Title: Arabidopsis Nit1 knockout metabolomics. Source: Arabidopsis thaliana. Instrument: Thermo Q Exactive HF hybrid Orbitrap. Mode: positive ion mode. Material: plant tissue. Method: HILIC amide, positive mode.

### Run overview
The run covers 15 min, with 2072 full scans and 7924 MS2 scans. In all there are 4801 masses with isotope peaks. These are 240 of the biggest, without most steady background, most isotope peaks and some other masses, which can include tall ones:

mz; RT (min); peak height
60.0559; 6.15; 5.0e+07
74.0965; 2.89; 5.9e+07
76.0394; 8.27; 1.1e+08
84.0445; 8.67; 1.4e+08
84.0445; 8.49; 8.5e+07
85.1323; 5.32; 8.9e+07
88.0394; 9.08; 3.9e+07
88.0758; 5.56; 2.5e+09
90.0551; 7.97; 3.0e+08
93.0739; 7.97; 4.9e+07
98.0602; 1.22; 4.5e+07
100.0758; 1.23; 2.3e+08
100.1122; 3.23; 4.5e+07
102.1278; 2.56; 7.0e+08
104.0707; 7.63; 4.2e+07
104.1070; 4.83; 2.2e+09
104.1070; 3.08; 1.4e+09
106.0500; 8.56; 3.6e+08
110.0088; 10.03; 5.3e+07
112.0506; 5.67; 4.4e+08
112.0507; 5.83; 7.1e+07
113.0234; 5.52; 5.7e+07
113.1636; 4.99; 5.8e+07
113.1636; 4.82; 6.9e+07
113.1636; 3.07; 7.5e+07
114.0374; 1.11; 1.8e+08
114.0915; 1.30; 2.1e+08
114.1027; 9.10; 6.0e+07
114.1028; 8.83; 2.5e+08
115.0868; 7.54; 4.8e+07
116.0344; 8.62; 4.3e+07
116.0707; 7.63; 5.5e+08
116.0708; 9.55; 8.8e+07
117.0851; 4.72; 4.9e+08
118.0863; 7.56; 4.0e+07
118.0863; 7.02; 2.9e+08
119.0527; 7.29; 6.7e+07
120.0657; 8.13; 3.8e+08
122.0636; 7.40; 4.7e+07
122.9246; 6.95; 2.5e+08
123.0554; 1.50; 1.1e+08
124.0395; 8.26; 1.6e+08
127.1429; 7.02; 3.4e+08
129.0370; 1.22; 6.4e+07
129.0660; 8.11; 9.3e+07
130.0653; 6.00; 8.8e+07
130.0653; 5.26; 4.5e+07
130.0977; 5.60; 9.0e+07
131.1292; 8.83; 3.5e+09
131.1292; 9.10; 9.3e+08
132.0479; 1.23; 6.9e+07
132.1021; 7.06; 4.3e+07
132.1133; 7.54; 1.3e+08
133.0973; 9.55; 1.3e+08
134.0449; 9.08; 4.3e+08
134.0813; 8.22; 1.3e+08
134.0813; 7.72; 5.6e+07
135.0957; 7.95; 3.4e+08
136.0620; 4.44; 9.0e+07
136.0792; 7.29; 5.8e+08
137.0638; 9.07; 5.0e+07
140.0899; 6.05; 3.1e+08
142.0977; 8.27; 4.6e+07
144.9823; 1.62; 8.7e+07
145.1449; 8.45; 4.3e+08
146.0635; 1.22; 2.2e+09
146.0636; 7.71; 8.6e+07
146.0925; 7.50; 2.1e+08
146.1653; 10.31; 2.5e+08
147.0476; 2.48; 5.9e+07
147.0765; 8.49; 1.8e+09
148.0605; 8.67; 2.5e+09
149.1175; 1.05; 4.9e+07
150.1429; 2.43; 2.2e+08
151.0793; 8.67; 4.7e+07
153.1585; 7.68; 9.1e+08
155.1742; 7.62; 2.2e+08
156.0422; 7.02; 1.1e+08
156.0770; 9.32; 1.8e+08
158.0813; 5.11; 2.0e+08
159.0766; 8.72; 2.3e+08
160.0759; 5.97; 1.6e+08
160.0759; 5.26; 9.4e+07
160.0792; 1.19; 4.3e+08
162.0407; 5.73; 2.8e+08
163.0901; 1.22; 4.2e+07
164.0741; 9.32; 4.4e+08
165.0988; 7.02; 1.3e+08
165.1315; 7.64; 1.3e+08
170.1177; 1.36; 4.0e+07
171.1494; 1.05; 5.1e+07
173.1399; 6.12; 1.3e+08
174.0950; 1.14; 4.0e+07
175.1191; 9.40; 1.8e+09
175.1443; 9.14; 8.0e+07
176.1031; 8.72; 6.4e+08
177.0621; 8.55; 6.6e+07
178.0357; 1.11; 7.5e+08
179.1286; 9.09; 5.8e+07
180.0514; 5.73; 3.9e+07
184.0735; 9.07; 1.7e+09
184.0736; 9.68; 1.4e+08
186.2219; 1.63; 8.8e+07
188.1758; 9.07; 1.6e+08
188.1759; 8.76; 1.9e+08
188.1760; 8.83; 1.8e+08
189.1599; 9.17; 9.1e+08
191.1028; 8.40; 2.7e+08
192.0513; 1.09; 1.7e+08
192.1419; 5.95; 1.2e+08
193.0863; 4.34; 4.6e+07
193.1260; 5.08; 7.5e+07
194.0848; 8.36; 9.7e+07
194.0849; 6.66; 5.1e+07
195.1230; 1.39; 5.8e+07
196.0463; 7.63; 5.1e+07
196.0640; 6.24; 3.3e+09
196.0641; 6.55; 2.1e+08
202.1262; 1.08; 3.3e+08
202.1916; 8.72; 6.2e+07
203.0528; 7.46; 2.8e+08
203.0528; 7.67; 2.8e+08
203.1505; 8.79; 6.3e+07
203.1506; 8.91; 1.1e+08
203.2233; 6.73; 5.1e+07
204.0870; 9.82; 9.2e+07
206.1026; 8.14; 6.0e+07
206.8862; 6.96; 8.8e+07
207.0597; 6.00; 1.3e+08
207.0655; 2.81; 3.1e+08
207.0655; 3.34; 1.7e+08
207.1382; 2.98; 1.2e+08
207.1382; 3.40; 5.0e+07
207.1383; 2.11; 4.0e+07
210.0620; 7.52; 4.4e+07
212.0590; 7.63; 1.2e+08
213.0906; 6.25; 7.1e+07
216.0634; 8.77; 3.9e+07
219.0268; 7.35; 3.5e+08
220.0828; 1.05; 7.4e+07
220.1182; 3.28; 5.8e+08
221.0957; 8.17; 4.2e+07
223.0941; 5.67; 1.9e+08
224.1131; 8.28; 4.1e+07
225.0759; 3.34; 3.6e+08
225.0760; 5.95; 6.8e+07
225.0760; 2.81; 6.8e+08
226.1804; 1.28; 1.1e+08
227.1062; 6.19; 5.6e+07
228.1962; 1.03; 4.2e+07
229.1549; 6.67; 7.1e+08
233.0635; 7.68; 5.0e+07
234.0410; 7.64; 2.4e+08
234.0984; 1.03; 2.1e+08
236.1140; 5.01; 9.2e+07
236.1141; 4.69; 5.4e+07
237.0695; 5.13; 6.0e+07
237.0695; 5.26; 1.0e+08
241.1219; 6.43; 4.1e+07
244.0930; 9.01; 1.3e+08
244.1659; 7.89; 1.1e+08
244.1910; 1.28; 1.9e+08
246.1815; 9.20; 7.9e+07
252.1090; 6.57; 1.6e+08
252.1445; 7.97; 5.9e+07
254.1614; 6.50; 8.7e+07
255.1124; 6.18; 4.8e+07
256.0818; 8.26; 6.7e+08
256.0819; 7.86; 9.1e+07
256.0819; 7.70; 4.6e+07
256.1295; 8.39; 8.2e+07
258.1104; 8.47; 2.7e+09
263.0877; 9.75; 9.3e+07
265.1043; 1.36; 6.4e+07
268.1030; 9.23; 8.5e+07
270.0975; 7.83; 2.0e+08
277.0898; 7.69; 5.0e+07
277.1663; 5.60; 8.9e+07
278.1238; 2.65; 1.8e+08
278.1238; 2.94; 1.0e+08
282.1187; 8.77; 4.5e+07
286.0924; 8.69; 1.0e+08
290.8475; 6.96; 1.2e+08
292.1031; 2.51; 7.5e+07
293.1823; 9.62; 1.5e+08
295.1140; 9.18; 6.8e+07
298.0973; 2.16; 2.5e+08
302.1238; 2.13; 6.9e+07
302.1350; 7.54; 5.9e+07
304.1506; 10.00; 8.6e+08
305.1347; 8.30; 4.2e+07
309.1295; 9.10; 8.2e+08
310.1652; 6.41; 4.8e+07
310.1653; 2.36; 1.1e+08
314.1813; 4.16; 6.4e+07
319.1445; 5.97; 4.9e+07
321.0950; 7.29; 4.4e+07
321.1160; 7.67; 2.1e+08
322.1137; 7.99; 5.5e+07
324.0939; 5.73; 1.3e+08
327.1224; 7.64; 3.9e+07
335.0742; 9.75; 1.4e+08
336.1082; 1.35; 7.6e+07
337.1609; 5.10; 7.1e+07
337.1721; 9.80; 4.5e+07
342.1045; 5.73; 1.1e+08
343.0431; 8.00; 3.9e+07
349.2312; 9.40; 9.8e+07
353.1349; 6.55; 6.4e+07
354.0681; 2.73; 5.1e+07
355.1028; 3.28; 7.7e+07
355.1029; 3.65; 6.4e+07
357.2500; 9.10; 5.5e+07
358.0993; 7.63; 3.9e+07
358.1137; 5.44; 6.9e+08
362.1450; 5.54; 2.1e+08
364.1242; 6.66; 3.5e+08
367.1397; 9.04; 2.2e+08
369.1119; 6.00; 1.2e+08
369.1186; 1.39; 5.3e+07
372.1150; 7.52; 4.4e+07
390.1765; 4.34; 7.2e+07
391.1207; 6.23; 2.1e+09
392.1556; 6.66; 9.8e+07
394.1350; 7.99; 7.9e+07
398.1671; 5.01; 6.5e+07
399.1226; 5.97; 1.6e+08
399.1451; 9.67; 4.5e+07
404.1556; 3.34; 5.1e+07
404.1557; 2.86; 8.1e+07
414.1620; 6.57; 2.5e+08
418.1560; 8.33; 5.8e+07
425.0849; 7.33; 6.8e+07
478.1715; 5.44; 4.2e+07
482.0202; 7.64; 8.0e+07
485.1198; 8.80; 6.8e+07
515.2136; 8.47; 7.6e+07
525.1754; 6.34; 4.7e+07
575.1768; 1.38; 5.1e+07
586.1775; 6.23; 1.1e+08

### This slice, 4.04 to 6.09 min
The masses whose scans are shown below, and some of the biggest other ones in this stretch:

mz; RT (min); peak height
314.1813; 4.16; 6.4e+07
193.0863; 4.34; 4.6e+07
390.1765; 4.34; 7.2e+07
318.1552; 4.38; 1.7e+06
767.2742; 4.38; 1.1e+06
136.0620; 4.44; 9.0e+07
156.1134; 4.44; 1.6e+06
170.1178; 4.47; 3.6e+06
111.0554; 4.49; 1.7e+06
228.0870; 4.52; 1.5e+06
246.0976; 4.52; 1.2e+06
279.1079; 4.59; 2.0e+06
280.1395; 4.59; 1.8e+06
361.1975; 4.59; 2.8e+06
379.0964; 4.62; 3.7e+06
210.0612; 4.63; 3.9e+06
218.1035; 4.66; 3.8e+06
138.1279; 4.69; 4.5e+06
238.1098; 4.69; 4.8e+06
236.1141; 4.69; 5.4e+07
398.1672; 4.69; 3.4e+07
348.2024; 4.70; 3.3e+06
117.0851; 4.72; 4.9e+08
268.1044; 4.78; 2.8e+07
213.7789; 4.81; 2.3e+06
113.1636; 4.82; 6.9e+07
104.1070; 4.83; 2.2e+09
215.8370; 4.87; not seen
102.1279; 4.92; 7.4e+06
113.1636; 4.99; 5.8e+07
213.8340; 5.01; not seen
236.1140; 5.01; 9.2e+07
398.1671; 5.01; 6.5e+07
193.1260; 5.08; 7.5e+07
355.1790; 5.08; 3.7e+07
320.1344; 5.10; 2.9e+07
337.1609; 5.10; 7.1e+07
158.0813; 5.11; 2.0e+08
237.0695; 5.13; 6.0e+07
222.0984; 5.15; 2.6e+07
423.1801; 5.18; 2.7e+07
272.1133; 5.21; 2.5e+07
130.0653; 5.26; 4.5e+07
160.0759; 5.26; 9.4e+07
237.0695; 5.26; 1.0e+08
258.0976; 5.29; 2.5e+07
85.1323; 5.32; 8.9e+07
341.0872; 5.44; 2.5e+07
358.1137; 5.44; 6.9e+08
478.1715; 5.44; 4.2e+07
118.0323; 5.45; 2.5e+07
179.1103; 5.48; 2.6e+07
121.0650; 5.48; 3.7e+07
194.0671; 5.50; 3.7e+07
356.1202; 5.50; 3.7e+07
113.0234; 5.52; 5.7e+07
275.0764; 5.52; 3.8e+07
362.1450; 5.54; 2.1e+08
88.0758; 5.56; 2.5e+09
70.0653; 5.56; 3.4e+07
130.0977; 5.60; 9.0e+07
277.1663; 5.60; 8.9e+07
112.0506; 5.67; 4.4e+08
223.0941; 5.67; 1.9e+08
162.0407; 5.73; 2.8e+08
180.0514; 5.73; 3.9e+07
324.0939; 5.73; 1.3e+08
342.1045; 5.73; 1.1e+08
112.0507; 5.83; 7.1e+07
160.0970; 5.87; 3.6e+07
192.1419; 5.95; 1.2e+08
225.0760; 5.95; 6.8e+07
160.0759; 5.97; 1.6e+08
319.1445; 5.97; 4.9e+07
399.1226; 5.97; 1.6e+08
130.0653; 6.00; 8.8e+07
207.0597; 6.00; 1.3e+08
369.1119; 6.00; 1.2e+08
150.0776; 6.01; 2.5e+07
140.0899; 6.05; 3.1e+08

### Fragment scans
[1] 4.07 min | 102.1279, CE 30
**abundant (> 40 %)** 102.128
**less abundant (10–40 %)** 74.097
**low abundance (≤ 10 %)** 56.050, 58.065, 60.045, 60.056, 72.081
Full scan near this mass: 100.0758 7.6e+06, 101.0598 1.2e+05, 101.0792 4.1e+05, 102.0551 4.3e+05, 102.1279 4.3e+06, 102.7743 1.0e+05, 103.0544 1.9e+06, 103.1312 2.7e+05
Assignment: Ion C6H16N+, likely [M+H]+ of C6H15N; structure open.
Assigned peaks:
  m/z 58.065 C3H8N+
  m/z 72.081 C4H10N+
  m/z 74.097 C4H12N+
  m/z 102.128 precursor
Structure candidates for C6H15N [M+H]+, most likely first:
  0.57 Triethylamine, CCN(CC)CC
  0.43 something else

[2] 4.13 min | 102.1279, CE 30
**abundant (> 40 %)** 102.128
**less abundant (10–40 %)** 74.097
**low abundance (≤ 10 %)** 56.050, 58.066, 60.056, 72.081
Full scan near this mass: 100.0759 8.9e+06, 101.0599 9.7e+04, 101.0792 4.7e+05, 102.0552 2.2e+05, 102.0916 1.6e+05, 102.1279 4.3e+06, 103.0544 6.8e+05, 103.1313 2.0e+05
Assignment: Ion C6H16N+, likely [M+H]+ of C6H15N; structure open. Likely class: Organonitrogen compounds.
Assigned peaks:
  m/z 58.066 C3H8N+
  m/z 72.081 C4H10N+
  m/z 74.097 C4H12N+
  m/z 102.128 precursor
Structure candidates for C6H15N [M+H]+, most likely first:
  0.45 Triethylamine, CCN(CC)CC
  0.55 something else

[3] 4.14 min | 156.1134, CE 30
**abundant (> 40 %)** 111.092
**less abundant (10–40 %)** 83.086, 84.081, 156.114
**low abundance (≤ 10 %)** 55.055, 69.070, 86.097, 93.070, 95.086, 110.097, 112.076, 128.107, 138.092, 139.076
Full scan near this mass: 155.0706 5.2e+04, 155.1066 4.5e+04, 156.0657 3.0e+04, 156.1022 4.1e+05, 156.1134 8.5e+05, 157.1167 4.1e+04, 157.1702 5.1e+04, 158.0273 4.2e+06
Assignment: The ion is C7H14N3O+. Likely class: Carboxylic acids and derivatives.
Assigned peaks:
  m/z 69.070 C5H9+
  m/z 83.086 C6H11+
  m/z 84.081 C5H10N+
  m/z 111.092 C6H11N2+
  m/z 112.076 C6H10NO+
  m/z 156.114 precursor

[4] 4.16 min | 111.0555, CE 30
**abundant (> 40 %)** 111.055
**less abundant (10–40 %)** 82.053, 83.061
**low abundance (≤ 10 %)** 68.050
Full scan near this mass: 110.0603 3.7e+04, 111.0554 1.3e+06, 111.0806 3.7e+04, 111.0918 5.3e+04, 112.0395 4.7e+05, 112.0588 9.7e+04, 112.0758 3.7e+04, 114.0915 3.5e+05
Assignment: Likely Imidazole-4-acetaldehyde, O=CCc1c[nH]cn1 (C5H6N2O, [M+H]+). Likely class: Azoles.
Assigned peaks:
  m/z 83.061 C4H7N2+
  m/z 111.055 precursor
Structure candidates for C5H6N2O [M+H]+, most likely first:
  0.74 Imidazole-4-acetaldehyde, O=CCc1c[nH]cn1
  0.26 something else

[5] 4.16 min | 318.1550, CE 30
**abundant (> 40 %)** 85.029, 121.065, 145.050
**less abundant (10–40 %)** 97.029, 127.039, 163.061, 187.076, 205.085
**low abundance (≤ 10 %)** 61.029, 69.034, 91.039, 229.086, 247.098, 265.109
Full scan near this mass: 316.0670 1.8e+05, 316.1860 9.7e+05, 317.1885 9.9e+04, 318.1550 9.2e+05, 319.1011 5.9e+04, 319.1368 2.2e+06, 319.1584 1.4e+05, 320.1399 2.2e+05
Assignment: C14H20O7, seen as [M+NH4]+. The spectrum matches Salidroside, C(O)C1OC(OCCc2ccc(O)cc2)C(O)C(O)C1O (MSI level 2). Alternative with the same formula: 2-[4-(2-hydroxyethyl)phenoxy]-6-(hydroxymethyl)oxane-3,4,5-triol (OCCc1ccc(OC2OC(CO)C(O)C(O)C2O)cc1).
Assigned peaks:
  m/z 61.029 C2H5O2+
  m/z 69.034 C4H5O+
  m/z 85.029 C4H5O2+
  m/z 91.039 C3H7O3+
  m/z 97.029 C5H5O2+
  m/z 121.065 C8H9O+
  m/z 127.039 C6H7O3+
  m/z 145.050 C6H9O4+
  m/z 187.076 C12H11O2+
  m/z 229.086 C14H13O3+

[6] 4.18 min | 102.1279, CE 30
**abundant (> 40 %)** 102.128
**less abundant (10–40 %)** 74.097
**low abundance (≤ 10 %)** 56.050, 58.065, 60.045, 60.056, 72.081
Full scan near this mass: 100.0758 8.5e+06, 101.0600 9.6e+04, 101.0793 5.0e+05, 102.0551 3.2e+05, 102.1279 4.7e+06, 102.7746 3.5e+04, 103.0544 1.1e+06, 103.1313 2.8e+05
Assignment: Ion C6H16N+, likely [M+H]+ of C6H15N; structure open.
Assigned peaks:
  m/z 58.065 C3H8N+
  m/z 72.081 C4H10N+
  m/z 74.097 C4H12N+
  m/z 102.128 precursor
Structure candidates for C6H15N [M+H]+, most likely first:
  0.57 Triethylamine, CCN(CC)CC
  0.43 something else

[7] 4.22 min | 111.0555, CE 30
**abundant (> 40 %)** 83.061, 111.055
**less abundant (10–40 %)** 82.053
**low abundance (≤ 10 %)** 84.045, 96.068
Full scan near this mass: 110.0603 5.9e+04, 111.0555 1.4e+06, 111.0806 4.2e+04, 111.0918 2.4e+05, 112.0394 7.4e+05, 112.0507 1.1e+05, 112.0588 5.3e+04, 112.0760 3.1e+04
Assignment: Likely Imidazole-4-acetaldehyde, O=CCc1c[nH]cn1 (C5H6N2O, [M+H]+).
Assigned peaks:
  m/z 83.061 C4H7N2+
  m/z 111.055 precursor
Structure candidates for C5H6N2O [M+H]+, most likely first:
  0.74 Imidazole-4-acetaldehyde, O=CCc1c[nH]cn1
  0.26 something else

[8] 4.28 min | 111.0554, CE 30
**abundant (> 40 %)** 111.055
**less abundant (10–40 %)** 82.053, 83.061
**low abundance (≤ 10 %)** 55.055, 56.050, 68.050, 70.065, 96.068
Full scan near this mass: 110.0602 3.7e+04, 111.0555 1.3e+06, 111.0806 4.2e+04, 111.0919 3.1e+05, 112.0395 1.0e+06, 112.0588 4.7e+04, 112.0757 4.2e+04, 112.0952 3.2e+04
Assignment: [M+H]+ of C5H6N2O; best candidate, uncertain: Imidazole-4-acetaldehyde, O=CCc1c[nH]cn1.
Assigned peaks:
  m/z 83.061 C4H7N2+
  m/z 111.055 precursor
Structure candidates for C5H6N2O [M+H]+, most likely first:
  0.67 Imidazole-4-acetaldehyde, O=CCc1c[nH]cn1
  0.33 something else

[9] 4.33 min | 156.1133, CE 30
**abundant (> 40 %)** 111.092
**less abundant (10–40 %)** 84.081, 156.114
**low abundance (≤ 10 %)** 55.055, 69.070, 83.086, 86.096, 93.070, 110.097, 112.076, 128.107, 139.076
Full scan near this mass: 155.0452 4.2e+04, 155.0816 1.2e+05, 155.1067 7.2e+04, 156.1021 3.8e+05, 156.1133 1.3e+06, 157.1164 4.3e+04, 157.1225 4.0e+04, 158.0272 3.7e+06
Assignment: Ion C7H14N3O+, likely [M+H]+ of C7H13N3O; structure open. Likely class: Carboxylic acids and derivatives.
Assigned peaks:
  m/z 83.086 C6H11+
  m/z 84.081 C5H10N+
  m/z 111.092 C6H11N2+
  m/z 112.076 C6H10NO+
  m/z 156.114 precursor

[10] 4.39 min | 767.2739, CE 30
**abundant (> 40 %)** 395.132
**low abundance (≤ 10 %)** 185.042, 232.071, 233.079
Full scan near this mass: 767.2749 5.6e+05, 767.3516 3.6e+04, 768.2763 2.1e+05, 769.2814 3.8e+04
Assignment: The ion is C34H48NaO18+. Likely class: Organooxygen compounds.
Assigned peaks:
  m/z 233.079 C11H14NaO4+
  m/z 395.132 C17H24NaO9+

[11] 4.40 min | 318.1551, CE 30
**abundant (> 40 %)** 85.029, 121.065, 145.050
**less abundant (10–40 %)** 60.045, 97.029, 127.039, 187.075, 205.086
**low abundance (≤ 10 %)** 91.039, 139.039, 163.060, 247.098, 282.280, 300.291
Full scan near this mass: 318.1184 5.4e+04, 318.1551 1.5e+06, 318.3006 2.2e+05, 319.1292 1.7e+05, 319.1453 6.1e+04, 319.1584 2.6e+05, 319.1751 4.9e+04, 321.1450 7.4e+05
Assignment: The ion is C14H24NO7+. Likely class: Organooxygen compounds.
Assigned peaks:
  m/z 85.029 C4H5O2+
  m/z 91.039 C3H7O3+
  m/z 97.029 C5H5O2+
  m/z 121.065 C8H9O+
  m/z 127.039 C6H7O3+
  m/z 139.039 C7H7O3+
  m/z 145.050 C6H9O4+
  m/z 163.060 C6H11O5+
  m/z 187.075 C12H11O2+
  m/z 205.086 C12H13O3+

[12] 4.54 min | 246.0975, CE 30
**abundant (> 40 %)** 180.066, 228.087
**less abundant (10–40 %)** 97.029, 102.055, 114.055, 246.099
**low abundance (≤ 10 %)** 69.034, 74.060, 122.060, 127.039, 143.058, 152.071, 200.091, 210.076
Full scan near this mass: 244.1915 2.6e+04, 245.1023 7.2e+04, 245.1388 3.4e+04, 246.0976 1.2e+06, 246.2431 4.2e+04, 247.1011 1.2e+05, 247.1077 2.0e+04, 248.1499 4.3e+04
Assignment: The ion is C10H16NO6+.
Assigned peaks:
  m/z 97.029 C5H5O2+
  m/z 102.055 C4H8NO2+
  m/z 114.055 C5H8NO2+
  m/z 122.060 C7H8NO+
  m/z 127.039 C6H7O3+
  m/z 152.071 C8H10NO2+
  m/z 180.066 C9H10NO3+
  m/z 200.091 C9H14NO4+
  m/z 210.076 C10H12NO4+
  m/z 228.087 C10H14NO5+
  m/z 246.099 precursor

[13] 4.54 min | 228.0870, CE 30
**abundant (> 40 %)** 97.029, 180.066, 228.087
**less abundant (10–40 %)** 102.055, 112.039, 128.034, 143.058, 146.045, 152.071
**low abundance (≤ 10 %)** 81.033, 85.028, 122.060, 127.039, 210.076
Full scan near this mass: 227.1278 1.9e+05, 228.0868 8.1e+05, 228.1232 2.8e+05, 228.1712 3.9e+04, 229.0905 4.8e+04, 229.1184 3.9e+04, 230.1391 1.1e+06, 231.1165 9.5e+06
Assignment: The ion is C10H14NO5+.
Assigned peaks:
  m/z 81.033 C5H5O+
  m/z 85.028 C4H5O2+
  m/z 97.029 C5H5O2+
  m/z 102.055 C4H8NO2+
  m/z 112.039 C5H6NO2+
  m/z 122.060 C7H8NO+
  m/z 127.039 C6H7O3+
  m/z 128.034 C5H6NO3+
  m/z 146.045 C5H8NO4+
  m/z 152.071 C8H10NO2+
  m/z 180.066 C9H10NO3+
  m/z 210.076 C10H12NO4+
  m/z 228.087 precursor

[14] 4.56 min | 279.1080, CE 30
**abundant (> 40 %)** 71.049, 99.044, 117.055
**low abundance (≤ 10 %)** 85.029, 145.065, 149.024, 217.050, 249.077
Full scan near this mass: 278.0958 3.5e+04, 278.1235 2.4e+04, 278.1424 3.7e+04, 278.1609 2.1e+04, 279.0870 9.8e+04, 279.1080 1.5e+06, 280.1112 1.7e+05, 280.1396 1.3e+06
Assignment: Ion C11H19O8+, likely [M+H]+ of C11H18O8; structure open.
Assigned peaks:
  m/z 71.049 C4H7O+
  m/z 85.029 C4H5O2+
  m/z 99.044 C5H7O2+
  m/z 117.055 C5H9O3+
Structure candidates for C11H18O8 [M+H]+, most likely first:
  0.09 CC(=O)CCC(=O)OC1OC(CO)C(O)C(O)C1O (in silico)
  0.07 Tuliposide A, C=C(CCO)C(=O)OC1OC(CO)C(O)C(O)C1O
  0.84 something else

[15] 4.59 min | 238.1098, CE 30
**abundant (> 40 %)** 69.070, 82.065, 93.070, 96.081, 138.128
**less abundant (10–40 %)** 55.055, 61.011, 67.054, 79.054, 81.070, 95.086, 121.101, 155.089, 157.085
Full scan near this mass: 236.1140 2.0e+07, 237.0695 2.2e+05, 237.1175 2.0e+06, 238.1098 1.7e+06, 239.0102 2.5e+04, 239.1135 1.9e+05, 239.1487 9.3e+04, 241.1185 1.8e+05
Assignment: Tentative composition C9H18NO6+. What was isolated is the M+2 isotope of that ion.

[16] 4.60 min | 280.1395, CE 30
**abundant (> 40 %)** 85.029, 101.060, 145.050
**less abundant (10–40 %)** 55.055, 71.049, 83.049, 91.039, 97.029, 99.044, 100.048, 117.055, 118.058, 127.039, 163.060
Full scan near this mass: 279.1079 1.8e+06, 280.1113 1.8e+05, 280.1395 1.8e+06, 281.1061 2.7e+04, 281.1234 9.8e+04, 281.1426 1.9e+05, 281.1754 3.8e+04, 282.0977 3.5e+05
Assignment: Ion C11H22NO7+, likely [M+NH4]+ of C11H18O7; structure open.
Assigned peaks:
  m/z 55.055 C4H7+
  m/z 71.049 C4H7O+
  m/z 83.049 C5H7O+
  m/z 85.029 C4H5O2+
  m/z 91.039 C3H7O3+
  m/z 97.029 C5H5O2+
  m/z 99.044 C5H7O2+
  m/z 101.060 C5H9O2+
  m/z 117.055 C5H9O3+
  m/z 127.039 C6H7O3+
  m/z 145.050 C6H9O4+
  m/z 163.060 C6H11O5+

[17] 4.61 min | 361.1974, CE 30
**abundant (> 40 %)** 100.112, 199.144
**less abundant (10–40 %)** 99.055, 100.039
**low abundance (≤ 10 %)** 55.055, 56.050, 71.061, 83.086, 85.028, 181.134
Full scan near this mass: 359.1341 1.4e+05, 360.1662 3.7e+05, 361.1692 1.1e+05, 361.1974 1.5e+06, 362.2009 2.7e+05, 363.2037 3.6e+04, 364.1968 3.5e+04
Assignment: Ion C16H29N2O7+, likely [M+H]+ of C16H28N2O7; structure open.
Assigned peaks:
  m/z 83.086 C6H11+
  m/z 99.055 C4H7N2O+
  m/z 100.039 C4H6NO2+
  m/z 100.112 C6H14N+
  m/z 199.144 C10H19N2O2+

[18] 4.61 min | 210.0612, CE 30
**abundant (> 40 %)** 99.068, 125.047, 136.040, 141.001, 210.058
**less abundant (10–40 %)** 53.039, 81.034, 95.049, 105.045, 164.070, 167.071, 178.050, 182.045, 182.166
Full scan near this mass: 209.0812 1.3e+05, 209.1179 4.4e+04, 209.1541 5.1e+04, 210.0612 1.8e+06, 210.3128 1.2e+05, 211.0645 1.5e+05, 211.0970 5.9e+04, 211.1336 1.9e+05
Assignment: Formula: undetermined. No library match.

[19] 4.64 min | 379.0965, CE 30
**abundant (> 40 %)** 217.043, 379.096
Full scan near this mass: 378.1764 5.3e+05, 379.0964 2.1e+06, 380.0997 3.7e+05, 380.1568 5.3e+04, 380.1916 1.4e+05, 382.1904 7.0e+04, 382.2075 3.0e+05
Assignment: Tentative composition C17H19N2O6S+.
Assigned peaks:
  m/z 217.043 C11H9N2OS+
  m/z 379.096 precursor
Structure candidates for C17H18N2O6S [M+H]+, most likely first:
  0.20 Hydroxycamalexin-O-hexoside, OCC1OC(Oc2ccc3[nH]cc(-c4nccs4)c3c2)C(O)C(O)C1O
  0.05 Cc1cc(-c2ccco2)c(C#N)c(=S)n1C1OC(CO)C(O)C(O)C1O
  0.75 something else

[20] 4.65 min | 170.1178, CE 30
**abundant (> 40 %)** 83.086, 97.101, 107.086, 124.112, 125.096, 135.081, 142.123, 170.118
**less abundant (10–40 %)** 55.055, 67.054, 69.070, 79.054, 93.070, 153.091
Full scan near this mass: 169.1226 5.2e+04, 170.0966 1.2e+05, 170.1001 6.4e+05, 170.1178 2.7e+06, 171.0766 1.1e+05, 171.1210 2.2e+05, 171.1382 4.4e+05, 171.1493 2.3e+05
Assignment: The ion is C9H16NO2+.
Assigned peaks:
  m/z 55.055 C4H7+
  m/z 67.054 C5H7+
  m/z 69.070 C5H9+
  m/z 79.054 C6H7+
  m/z 83.086 C6H11+
  m/z 93.070 C7H9+
  m/z 97.101 C7H13+
  m/z 107.086 C8H11+
  m/z 124.112 C8H14N+
  m/z 125.096 C8H13O+
  m/z 135.081 C9H11O+
  m/z 142.123 C8H16NO+
  m/z 153.091 C9H13O2+
  m/z 170.118 precursor

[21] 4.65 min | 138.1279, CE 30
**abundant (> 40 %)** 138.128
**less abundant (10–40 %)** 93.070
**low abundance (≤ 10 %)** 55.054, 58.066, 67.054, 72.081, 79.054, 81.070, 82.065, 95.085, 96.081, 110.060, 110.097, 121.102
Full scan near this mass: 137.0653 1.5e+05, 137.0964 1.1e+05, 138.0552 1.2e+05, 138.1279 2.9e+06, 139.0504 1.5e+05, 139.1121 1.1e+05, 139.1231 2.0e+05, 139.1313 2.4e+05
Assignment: The ion is C9H16N+.
Assigned peaks:
  m/z 55.054 C4H7+
  m/z 58.066 C3H8N+
  m/z 67.054 C5H7+
  m/z 72.081 C4H10N+
  m/z 79.054 C6H7+
  m/z 81.070 C6H9+
  m/z 82.065 C5H8N+
  m/z 93.070 C7H9+
  m/z 95.085 C7H11+
  m/z 96.081 C6H10N+
  m/z 110.097 C7H12N+
  m/z 121.102 C9H13+
  m/z 138.128 precursor

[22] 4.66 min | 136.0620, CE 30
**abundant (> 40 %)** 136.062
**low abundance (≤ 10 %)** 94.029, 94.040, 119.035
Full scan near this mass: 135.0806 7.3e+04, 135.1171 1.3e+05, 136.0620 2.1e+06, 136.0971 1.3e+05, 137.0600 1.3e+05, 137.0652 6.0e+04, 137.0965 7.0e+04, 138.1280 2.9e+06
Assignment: The ion is C5H6N5+.
Assigned peaks:
  m/z 94.040 C4H4N3+
  m/z 119.035 C5H3N4+
  m/z 136.062 precursor

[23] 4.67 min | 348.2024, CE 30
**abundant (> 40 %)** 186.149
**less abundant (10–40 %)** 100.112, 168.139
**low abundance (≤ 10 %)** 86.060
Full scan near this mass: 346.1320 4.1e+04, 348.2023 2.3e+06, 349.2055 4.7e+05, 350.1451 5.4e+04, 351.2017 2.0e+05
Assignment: Ion C16H30NO7+, likely [M+H]+ of C16H29NO7; structure open. Likely class: Fatty Acyls.
Assigned peaks:
  m/z 86.060 C4H8NO+
  m/z 100.112 C6H14N+
  m/z 168.139 C10H18NO+
  m/z 186.149 C10H20NO2+
Structure candidates for C16H29NO7 [M+H]+, most likely first:
  0.18 O=C(CCCOC1OC(CO)C(O)C(O)C1O)NC1CCCCC1 (in silico)
  0.82 something else

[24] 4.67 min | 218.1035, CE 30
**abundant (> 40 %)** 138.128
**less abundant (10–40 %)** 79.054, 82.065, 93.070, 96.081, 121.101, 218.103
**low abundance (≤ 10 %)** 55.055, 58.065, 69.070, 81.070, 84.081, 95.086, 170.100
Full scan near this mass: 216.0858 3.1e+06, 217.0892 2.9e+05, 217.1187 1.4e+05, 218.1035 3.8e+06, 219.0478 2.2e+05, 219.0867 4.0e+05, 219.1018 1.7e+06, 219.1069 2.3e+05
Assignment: Ion C10H20NS2+, likely [M+H]+ of C10H19NS2; structure open.
Assigned peaks:
  m/z 55.055 C4H7+
  m/z 58.065 C3H8N+
  m/z 69.070 C5H9+
  m/z 79.054 C6H7+
  m/z 81.070 C6H9+
  m/z 82.065 C5H8N+
  m/z 84.081 C5H10N+
  m/z 93.070 C7H9+
  m/z 95.086 C7H11+
  m/z 96.081 C6H10N+
  m/z 121.101 C9H13+
  m/z 138.128 C9H16N+
  m/z 170.100 C9H16NS+
  m/z 218.103 precursor

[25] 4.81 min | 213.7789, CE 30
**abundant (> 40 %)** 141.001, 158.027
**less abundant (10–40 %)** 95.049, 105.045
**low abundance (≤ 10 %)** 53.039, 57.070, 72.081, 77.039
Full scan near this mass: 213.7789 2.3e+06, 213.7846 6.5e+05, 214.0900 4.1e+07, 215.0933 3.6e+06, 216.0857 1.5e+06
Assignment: Formula: undetermined. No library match. The spectrum may be mixed.

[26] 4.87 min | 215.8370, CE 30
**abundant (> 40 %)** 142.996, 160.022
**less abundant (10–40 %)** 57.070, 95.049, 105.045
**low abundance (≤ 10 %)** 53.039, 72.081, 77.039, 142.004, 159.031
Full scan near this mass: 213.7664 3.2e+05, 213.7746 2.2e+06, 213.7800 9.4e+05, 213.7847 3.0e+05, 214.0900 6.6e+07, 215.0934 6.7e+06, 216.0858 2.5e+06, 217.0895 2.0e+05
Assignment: Formula: undetermined. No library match.

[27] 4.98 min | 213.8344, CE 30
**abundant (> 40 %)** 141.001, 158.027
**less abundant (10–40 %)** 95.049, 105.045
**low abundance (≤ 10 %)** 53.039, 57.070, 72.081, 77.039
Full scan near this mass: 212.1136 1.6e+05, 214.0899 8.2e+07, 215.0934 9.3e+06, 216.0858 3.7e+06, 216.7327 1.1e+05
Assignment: Formula: undetermined. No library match.

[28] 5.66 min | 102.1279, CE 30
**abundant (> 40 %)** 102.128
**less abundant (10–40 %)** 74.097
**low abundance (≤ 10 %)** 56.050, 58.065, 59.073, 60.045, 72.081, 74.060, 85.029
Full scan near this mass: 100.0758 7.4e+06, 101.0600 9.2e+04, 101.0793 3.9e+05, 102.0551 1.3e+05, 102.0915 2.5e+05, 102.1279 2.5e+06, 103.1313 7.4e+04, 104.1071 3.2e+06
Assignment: The ion is C6H16N+. Likely class: Organonitrogen compounds.
Assigned peaks:
  m/z 58.065 C3H8N+
  m/z 72.081 C4H10N+
  m/z 74.097 C4H12N+
  m/z 102.128 precursor

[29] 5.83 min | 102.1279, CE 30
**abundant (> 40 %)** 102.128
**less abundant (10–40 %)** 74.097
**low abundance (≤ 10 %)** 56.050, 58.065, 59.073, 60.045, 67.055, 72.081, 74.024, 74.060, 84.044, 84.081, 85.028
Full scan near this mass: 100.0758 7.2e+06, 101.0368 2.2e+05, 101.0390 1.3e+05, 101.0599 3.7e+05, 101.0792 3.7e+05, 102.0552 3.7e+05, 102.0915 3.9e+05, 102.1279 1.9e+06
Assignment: [M+H]+ of C6H15N; best candidate, uncertain: Triethylamine, CCN(CC)CC.
Assigned peaks:
  m/z 58.065 C3H8N+
  m/z 72.081 C4H10N+
  m/z 74.097 C4H12N+
  m/z 102.128 precursor
Structure candidates for C6H15N [M+H]+, most likely first:
  0.52 Triethylamine, CCN(CC)CC
  0.48 something else

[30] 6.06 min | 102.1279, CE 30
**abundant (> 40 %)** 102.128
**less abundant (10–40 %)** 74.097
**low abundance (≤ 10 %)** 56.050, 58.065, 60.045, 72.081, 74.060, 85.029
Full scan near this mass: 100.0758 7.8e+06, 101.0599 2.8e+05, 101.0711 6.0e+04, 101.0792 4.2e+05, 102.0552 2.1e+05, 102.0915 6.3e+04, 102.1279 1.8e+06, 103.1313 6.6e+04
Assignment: Ion C6H16N+, likely [M+H]+ of C6H15N; structure open. Likely class: Organonitrogen compounds.
Assigned peaks:
  m/z 58.065 C3H8N+
  m/z 72.081 C4H10N+
  m/z 74.097 C4H12N+
  m/z 102.128 precursor
Structure candidates for C6H15N [M+H]+, most likely first:
  0.45 Triethylamine, CCN(CC)CC
  0.55 something else

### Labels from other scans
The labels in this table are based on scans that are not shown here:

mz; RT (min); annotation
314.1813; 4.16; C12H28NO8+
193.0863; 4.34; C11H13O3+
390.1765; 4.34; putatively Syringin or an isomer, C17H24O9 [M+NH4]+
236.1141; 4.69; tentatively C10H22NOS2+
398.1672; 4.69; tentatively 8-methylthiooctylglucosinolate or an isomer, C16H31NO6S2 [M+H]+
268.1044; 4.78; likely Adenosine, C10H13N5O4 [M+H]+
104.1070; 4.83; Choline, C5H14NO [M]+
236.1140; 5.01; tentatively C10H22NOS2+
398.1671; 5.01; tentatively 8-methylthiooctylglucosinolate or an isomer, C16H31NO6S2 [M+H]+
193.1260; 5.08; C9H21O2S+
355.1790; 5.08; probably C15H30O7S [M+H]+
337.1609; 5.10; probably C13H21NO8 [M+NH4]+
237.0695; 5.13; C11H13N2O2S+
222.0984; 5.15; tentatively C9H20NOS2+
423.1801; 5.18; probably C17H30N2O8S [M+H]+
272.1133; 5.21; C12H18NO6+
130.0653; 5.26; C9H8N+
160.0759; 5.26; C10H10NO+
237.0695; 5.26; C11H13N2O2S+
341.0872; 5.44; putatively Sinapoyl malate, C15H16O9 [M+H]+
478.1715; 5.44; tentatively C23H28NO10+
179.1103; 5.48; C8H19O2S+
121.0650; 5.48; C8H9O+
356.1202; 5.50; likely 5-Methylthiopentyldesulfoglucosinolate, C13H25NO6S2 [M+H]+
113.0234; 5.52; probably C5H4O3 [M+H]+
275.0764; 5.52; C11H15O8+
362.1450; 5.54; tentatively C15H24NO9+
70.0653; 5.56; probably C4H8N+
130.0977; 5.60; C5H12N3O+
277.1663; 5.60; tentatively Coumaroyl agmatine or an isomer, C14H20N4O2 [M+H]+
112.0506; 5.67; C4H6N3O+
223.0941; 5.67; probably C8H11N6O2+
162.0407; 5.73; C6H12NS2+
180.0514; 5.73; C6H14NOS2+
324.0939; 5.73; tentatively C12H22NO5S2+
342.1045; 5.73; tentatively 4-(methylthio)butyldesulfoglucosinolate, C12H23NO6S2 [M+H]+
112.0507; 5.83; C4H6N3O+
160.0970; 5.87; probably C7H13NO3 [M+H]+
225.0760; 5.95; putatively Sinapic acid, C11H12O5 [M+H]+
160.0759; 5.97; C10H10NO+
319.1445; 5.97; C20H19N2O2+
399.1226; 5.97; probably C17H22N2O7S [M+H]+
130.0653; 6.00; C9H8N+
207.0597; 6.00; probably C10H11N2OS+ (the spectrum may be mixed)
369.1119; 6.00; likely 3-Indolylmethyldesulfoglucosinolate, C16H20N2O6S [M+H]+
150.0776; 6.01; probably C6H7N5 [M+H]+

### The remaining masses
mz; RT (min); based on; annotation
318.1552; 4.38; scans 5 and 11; putatively Salidroside or an isomer, C14H20O7 [M+NH4]+
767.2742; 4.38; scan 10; C34H48NaO18+
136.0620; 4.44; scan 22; C5H6N5+
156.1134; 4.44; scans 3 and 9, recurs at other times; probably C7H13N3O [M+H]+ (perhaps background, or a peak's tail)
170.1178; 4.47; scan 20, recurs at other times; C9H16NO2+ (perhaps background, or a peak's tail)
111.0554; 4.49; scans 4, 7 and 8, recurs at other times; likely Imidazole-4-acetaldehyde, C5H6N2O [M+H]+ (perhaps background, or a peak's tail)
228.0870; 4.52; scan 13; C10H14NO5+
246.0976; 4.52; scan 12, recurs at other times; C10H16NO6+ (perhaps background, or a peak's tail)
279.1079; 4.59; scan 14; probably C11H18O8 [M+H]+
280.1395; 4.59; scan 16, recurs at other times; probably C11H18O7 [M+NH4]+ (perhaps background, or a peak's tail)
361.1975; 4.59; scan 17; probably C16H28N2O7 [M+H]+
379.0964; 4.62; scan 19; tentatively C17H19N2O6S+
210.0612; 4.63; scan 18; no label
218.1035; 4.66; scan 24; probably C10H19NS2 [M+H]+
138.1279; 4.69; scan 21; C9H16N+
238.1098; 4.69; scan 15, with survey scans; probably an isotope peak of 236.1141
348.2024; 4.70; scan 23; probably C16H29NO7 [M+H]+
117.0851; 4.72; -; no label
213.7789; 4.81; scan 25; no label
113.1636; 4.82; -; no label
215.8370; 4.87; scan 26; no label
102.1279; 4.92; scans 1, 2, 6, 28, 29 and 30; tentatively Triethylamine, C6H15N [M+H]+, usually a lab contaminant
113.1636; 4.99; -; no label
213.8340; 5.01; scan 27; no label
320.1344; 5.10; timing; probably [M+H]+ of the molecule that gives 337.1609 (C13H21NO8)
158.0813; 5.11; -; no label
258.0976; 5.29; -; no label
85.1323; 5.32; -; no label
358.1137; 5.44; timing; probably [M+NH4]+ of the molecule that gives 341.0872 (putatively Sinapoyl malate)
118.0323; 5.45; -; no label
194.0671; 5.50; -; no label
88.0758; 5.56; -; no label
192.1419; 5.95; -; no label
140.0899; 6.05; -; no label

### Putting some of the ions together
- At 5.10 min, 2 masses probably come from one molecule, C13H21NO8: 337.1609 [M+NH4]+ and 320.1344 [M+H]+.
- At 5.44 min, 2 masses probably come from one molecule, putatively Sinapoyl malate (C15H16O9): 341.0872 [M+H]+ and 358.1137 [M+NH4]+.